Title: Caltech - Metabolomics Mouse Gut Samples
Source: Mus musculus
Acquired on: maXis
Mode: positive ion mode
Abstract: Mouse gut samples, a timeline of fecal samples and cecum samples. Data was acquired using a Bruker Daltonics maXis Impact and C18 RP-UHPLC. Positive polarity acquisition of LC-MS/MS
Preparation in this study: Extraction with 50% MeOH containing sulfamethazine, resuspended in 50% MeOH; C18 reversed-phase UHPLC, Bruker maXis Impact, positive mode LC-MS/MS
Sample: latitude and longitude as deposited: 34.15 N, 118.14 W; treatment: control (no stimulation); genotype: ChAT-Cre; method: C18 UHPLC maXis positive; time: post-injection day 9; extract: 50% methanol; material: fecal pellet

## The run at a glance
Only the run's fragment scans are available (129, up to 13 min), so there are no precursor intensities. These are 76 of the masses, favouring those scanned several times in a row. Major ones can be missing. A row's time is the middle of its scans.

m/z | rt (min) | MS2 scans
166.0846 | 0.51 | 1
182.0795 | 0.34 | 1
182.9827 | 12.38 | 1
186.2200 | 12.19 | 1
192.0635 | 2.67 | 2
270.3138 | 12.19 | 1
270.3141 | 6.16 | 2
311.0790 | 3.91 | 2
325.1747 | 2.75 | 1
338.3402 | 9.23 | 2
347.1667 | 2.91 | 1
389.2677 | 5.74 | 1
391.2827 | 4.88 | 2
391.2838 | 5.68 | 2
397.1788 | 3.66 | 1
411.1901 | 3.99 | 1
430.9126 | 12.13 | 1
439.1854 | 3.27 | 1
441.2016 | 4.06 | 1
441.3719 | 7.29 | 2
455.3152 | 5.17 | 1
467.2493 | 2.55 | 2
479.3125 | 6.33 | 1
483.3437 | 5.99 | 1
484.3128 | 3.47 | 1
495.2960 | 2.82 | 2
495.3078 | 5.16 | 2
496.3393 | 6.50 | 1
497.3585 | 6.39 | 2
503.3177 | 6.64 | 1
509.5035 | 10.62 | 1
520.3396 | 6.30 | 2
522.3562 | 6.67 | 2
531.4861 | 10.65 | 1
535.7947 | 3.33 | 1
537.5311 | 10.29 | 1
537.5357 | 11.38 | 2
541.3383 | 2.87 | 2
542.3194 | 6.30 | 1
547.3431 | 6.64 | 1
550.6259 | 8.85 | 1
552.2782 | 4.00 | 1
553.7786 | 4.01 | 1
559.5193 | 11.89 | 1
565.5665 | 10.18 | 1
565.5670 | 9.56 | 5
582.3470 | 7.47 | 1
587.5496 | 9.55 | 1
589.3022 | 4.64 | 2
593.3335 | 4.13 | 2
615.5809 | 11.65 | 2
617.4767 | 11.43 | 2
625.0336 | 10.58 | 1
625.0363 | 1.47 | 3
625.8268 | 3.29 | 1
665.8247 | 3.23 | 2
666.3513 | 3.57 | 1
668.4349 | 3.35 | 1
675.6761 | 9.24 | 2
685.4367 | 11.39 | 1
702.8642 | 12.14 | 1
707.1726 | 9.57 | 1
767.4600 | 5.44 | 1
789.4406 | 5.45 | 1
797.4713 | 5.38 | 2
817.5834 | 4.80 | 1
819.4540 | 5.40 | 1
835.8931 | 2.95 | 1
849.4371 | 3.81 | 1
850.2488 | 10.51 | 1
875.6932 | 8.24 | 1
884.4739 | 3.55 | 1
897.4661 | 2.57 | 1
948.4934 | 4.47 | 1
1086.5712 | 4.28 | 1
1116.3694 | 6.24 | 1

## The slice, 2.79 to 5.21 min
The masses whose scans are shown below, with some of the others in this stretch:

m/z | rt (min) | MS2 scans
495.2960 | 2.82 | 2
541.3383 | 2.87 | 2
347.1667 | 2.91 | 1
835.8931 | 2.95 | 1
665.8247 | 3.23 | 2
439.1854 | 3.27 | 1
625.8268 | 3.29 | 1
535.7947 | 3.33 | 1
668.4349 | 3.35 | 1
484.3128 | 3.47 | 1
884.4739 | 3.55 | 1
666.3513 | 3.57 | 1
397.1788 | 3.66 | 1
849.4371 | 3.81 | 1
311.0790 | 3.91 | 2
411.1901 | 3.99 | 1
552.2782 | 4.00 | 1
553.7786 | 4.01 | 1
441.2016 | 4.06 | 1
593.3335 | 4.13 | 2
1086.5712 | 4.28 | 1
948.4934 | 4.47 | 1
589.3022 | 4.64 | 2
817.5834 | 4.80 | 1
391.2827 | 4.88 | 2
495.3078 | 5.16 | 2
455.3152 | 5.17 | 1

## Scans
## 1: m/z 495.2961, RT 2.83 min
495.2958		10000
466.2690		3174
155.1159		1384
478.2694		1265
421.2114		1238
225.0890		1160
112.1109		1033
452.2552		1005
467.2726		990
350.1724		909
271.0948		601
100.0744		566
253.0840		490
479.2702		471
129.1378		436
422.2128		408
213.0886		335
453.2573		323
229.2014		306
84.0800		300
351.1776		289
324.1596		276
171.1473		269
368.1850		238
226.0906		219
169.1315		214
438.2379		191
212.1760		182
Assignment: Likely formula C28H38N4O4 ([M+H]+, ion C28H39N4O4+). (p = 0.76). Class: Macrolactams.
Annotated peaks:
  84.0800 C5H10N+
  100.0744 C5H10NO+
  112.1109 C7H14N+
  129.1378 C7H17N2+
  155.1159 C8H15N2O+
  169.1315 C9H17N2O+
  171.1473 C9H19N2O+
  213.0886 C14H13O2+
  225.0890 C15H13O2+
  229.2014 C11H25N4O+
  253.0840 C16H13O3+
  324.1596 C20H22NO3+
  350.1724 C22H24NO3+
  421.2114 C25H29N2O4+
  452.2552 C26H34N3O4+
  466.2690 C27H36N3O4+
  478.2694 C28H36N3O4+
  495.2958 precursor
Structure candidates for C28H38N4O4 [M+H]+, most likely first:
  O=C1CC2NCCCNCCCCN(CCCN1)C(=O)CCc1ccc(O)c(c1)Oc1ccc2cc1 (in silico), p=17%
  none of these, p=83%

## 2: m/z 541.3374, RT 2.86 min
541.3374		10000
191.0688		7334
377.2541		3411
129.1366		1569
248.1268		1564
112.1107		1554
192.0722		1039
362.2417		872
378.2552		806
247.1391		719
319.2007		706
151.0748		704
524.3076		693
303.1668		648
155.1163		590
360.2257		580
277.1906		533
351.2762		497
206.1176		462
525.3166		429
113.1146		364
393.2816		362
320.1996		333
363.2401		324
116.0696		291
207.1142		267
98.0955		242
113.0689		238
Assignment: Likely formula C30H44N4O5 ([M+H]+, ion C30H45N4O5+). (p = 0.88).
Annotated peaks:
  112.1107 C7H14N+
  129.1366 C7H17N2+
  151.0748 C9H11O2+
  155.1163 C8H15N2O+
  191.0688 C11H11O3+
  206.1176 C12H16NO2+
  248.1268 C14H18NO3+
  320.1996 C22H26NO+
  393.2816 C21H37N4O3+
  524.3076 C30H42N3O5+
  541.3374 precursor

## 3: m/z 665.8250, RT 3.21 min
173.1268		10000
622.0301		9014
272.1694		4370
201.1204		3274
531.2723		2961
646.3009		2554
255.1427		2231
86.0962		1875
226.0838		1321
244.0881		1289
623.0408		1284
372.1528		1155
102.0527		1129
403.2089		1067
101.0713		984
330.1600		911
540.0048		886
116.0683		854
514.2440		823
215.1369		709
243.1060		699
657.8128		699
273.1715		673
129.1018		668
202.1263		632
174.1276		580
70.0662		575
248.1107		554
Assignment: By mass alone: 116.0683 C5H10NO2+, 102.0527 C4H8NO2+, 101.0713 C4H9N2O+, 86.0962 C5H12N+, 70.0662 C4H8N+. Commonly read as 86.0962 (leucine or isoleucine immonium), though other structures fit.

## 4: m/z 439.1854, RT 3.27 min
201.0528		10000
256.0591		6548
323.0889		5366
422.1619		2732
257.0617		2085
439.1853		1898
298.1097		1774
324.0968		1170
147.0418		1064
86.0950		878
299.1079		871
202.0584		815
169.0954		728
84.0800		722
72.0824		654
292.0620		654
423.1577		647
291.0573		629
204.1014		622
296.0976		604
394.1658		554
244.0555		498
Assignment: Likely formula C24H26N2O6 ([M+H]+, ion C24H27N2O6+). (p = 0.86).
Annotated peaks:
  84.0800 C5H10N+
  86.0950 C5H12N+
  147.0418 C9H7O2+
  169.0954 C8H13N2O2+
  201.0528 C12H9O3+
  204.1014 C12H14NO2+
  244.0555 C13H10NO4+
  256.0591 C14H10NO4+
  291.0573 C13H11N2O6+
  323.0889 C19H15O5+
  324.0968 C22H14NO2+
  394.1658 C23H24NO5+
  439.1853 precursor

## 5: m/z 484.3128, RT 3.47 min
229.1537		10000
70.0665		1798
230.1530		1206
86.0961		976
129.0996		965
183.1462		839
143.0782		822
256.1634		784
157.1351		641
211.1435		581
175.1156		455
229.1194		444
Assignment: Best ion formula, uncertain: C23H42N5O6+. (p = 0.86). Class: Polypeptides.
Annotated peaks:
  86.0961 C5H12N+
  175.1156 C6H15N4O2+
  211.1435 C11H19N2O2+
  229.1194 C15H17O2+
  229.1537 C11H21N2O3+
  230.1530 C15H20NO+
  256.1634 C12H22N3O3+

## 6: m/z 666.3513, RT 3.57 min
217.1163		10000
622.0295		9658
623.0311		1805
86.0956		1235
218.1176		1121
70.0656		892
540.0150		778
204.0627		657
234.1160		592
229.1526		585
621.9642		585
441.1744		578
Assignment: By mass alone: 86.0956 C5H12N+, 70.0656 C4H8N+.

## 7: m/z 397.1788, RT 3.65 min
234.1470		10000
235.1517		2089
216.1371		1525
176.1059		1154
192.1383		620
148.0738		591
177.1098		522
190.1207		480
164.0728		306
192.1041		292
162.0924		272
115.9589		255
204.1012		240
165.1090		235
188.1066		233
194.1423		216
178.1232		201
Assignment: Best ion formula, uncertain: C19H29N2O5S+. (p = 0.56).
Annotated peaks:
  148.0738 C9H10NO+
  176.1059 C11H14NO+
  190.1207 C12H16NO+
  234.1470 C14H20NO2+

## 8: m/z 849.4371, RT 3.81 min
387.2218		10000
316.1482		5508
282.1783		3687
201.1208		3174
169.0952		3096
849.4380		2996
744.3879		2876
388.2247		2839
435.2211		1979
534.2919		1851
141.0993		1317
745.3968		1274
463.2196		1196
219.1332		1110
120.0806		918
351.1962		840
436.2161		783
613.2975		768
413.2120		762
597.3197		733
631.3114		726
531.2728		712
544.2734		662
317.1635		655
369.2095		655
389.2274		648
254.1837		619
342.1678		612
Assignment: Likely formula C39H60N8O13 ([M+H]+, ion C39H61N8O13+). (p = 0.86). Class: Polypeptides.
Annotated peaks:
  120.0806 C8H10N+
  169.0952 C8H13N2O2+
  254.1837 C13H24N3O2+
  282.1783 C14H24N3O3+

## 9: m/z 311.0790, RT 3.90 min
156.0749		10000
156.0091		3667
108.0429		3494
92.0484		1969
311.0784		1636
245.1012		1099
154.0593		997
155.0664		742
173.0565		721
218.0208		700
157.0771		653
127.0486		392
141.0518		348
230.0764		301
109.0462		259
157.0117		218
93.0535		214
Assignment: [M+H]+ of C12H14N4O4S, probably Sulfadimethoxine, COc1cc(NS(=O)(=O)c2ccc(N)cc2)nc(OC)n1. (p = 0.79). Class: Benzene and substituted derivatives.
Annotated peaks:
  92.0484 C6H6N+
  108.0429 C6H6NO+
  154.0593 C6H8N3O2+
  156.0091 C6H6NO2S+
  156.0749 C6H10N3O2+
  218.0208 C6H8N3O4S+
  245.1012 C12H13N4O2+
  311.0784 precursor
Structure candidates for C12H14N4O4S [M+H]+, most likely first:
  Sulfadimethoxine, COc1cc(NS(=O)(=O)c2ccc(N)cc2)nc(OC)n1, p=79%
  sulphamoprine, COc1cc(OC)nc(NS(=O)(=O)c2ccc(N)cc2)n1, p=9%
  Sulfadoxine, COc1ncnc(NS(=O)(=O)c2ccc(N)cc2)c1OC, p=5%
  none of these, p=7%

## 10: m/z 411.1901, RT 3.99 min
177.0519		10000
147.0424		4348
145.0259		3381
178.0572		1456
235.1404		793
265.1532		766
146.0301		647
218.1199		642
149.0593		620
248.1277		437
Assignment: [M+H]+ of C23H26N2O5; best candidate, uncertain: COc1cc(C=CC(=O)NCCCCNC(=O)C=Cc2ccc(O)cc2)ccc1O. (p = 0.67). Class: Cinnamic acids and derivatives.
Annotated peaks:
  145.0259 C9H5O2+
  147.0424 C9H7O2+
  149.0593 C9H9O2+
  177.0519 C10H9O3+
  235.1404 C13H19N2O2+
  248.1277 C14H18NO3+
Structure candidates for C23H26N2O5 [M+H]+, most likely first:
  COc1cc(C=CC(=O)NCCCCNC(=O)C=Cc2ccc(O)cc2)ccc1O, p=67%
  Coumaroyl feruloylputrescine, COc1cc(C=CC(=O)N(CCCCN)C(=O)C=Cc2ccc(O)cc2)ccc1O, p=7%
  none of these, p=26%

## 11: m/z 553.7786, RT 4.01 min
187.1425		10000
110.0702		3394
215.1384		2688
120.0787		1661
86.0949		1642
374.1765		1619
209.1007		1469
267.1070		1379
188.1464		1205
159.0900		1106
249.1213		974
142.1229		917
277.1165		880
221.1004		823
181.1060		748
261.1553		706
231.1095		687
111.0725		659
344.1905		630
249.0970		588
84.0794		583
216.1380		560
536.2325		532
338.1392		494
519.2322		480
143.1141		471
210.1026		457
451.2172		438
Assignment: By mass alone: 86.0949 C5H12N+, 84.0794 C5H10N+. Commonly read as 86.0949 (leucine or isoleucine immonium), though other structures fit.

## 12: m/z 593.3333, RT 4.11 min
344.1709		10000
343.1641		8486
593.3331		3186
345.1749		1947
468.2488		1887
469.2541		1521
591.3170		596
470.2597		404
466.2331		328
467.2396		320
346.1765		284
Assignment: Likely formula C33H44N4O6 ([M+H]+, ion C33H45N4O6+). (p = 0.88). Class: Tetrapyrroles and derivatives.
Annotated peaks:
  344.1709 C22H22N3O+
  469.2541 C28H37O6+
  593.3331 precursor
Structure candidates for C33H44N4O6 [M+H]+, most likely first:
  CCC1=C(C)C(=O)NC1CC1=NC(=Cc2[nH]c(CC3NC(=O)C(CC)C3C)c(C)c2CCC(=O)O)C(CCC(=O)O)=C1C (in silico), p=12%
  CCC=C(C)C(Cc1[nH]c(C=C2N=C(CC3NC(=O)C(C)=C3CC)C(C)=C2CCC(=O)O)c(CCC(=O)O)c1C)NC=O, p=4%
  none of these, p=84%

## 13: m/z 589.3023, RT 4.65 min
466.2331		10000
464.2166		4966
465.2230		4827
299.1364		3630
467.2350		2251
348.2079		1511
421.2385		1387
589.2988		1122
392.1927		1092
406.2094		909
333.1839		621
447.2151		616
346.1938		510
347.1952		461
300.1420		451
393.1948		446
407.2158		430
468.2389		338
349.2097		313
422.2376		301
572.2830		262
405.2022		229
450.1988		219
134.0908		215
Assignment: Likely formula C33H40N4O6 ([M+H]+, ion C33H41N4O6+). (p = 0.86). Class: Tetrapyrroles and derivatives.
Annotated peaks:
  299.1364 C17H19N2O3+
  333.1839 C23H25O2+
  346.1938 C15H28N3O6+
  465.2230 C28H33O6+
  589.2988 precursor
Structure candidates for C33H40N4O6 [M+H]+, most likely first:
  CC=C1C(=CC2=NC(=Cc3[nH]c(CC4NC(=O)C(CC)=C4C)c(C)c3CCC(=O)O)C(CCC(=O)O)=C2C)NC(=O)C1C (in silico), p=13%
  none of these, p=87%

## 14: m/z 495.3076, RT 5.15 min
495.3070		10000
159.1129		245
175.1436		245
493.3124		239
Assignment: Likely formula C29H44O5 ([M+Na]+, ion C29H44NaO5+). This ion alone may not settle the call. (p = 0.81)

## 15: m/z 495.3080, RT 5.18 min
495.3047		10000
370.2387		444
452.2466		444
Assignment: Likely formula C29H44O5 ([M+Na]+, ion C29H44NaO5+). This ion alone may not settle the call. (p = 0.87)

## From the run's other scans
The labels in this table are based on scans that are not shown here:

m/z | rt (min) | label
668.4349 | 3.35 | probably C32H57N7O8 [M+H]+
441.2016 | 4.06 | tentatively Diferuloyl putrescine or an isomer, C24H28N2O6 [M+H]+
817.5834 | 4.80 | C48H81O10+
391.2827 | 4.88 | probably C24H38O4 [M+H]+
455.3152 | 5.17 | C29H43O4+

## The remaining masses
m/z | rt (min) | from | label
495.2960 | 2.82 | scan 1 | probably C28H38N4O4 [M+H]+
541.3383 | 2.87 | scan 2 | probably C30H44N4O5 [M+H]+
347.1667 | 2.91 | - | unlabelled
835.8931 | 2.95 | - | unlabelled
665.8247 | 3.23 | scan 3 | unlabelled
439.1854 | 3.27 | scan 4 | probably C24H26N2O6 [M+H]+
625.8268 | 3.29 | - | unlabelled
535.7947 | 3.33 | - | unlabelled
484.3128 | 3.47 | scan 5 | tentatively C23H42N5O6+
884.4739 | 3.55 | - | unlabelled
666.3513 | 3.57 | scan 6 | unlabelled
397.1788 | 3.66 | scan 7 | tentatively C19H29N2O5S+
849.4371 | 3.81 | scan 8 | probably C39H60N8O13 [M+H]+
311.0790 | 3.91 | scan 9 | likely Sulfadimethoxine, C12H14N4O4S [M+H]+, often an added standard
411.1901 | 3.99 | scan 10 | tentatively COc1cc(C=CC(=O)NCCCCNC(=O)C=Cc2ccc(O)cc2)ccc1O, C23H26N2O5 [M+H]+
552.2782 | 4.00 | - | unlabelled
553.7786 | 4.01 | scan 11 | unlabelled
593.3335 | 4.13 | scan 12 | probably C33H44N4O6 [M+H]+
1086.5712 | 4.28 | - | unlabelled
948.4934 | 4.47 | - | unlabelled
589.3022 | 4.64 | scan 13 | probably C33H40N4O6 [M+H]+
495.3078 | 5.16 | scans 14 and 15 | probably C29H44O5 [M+Na]+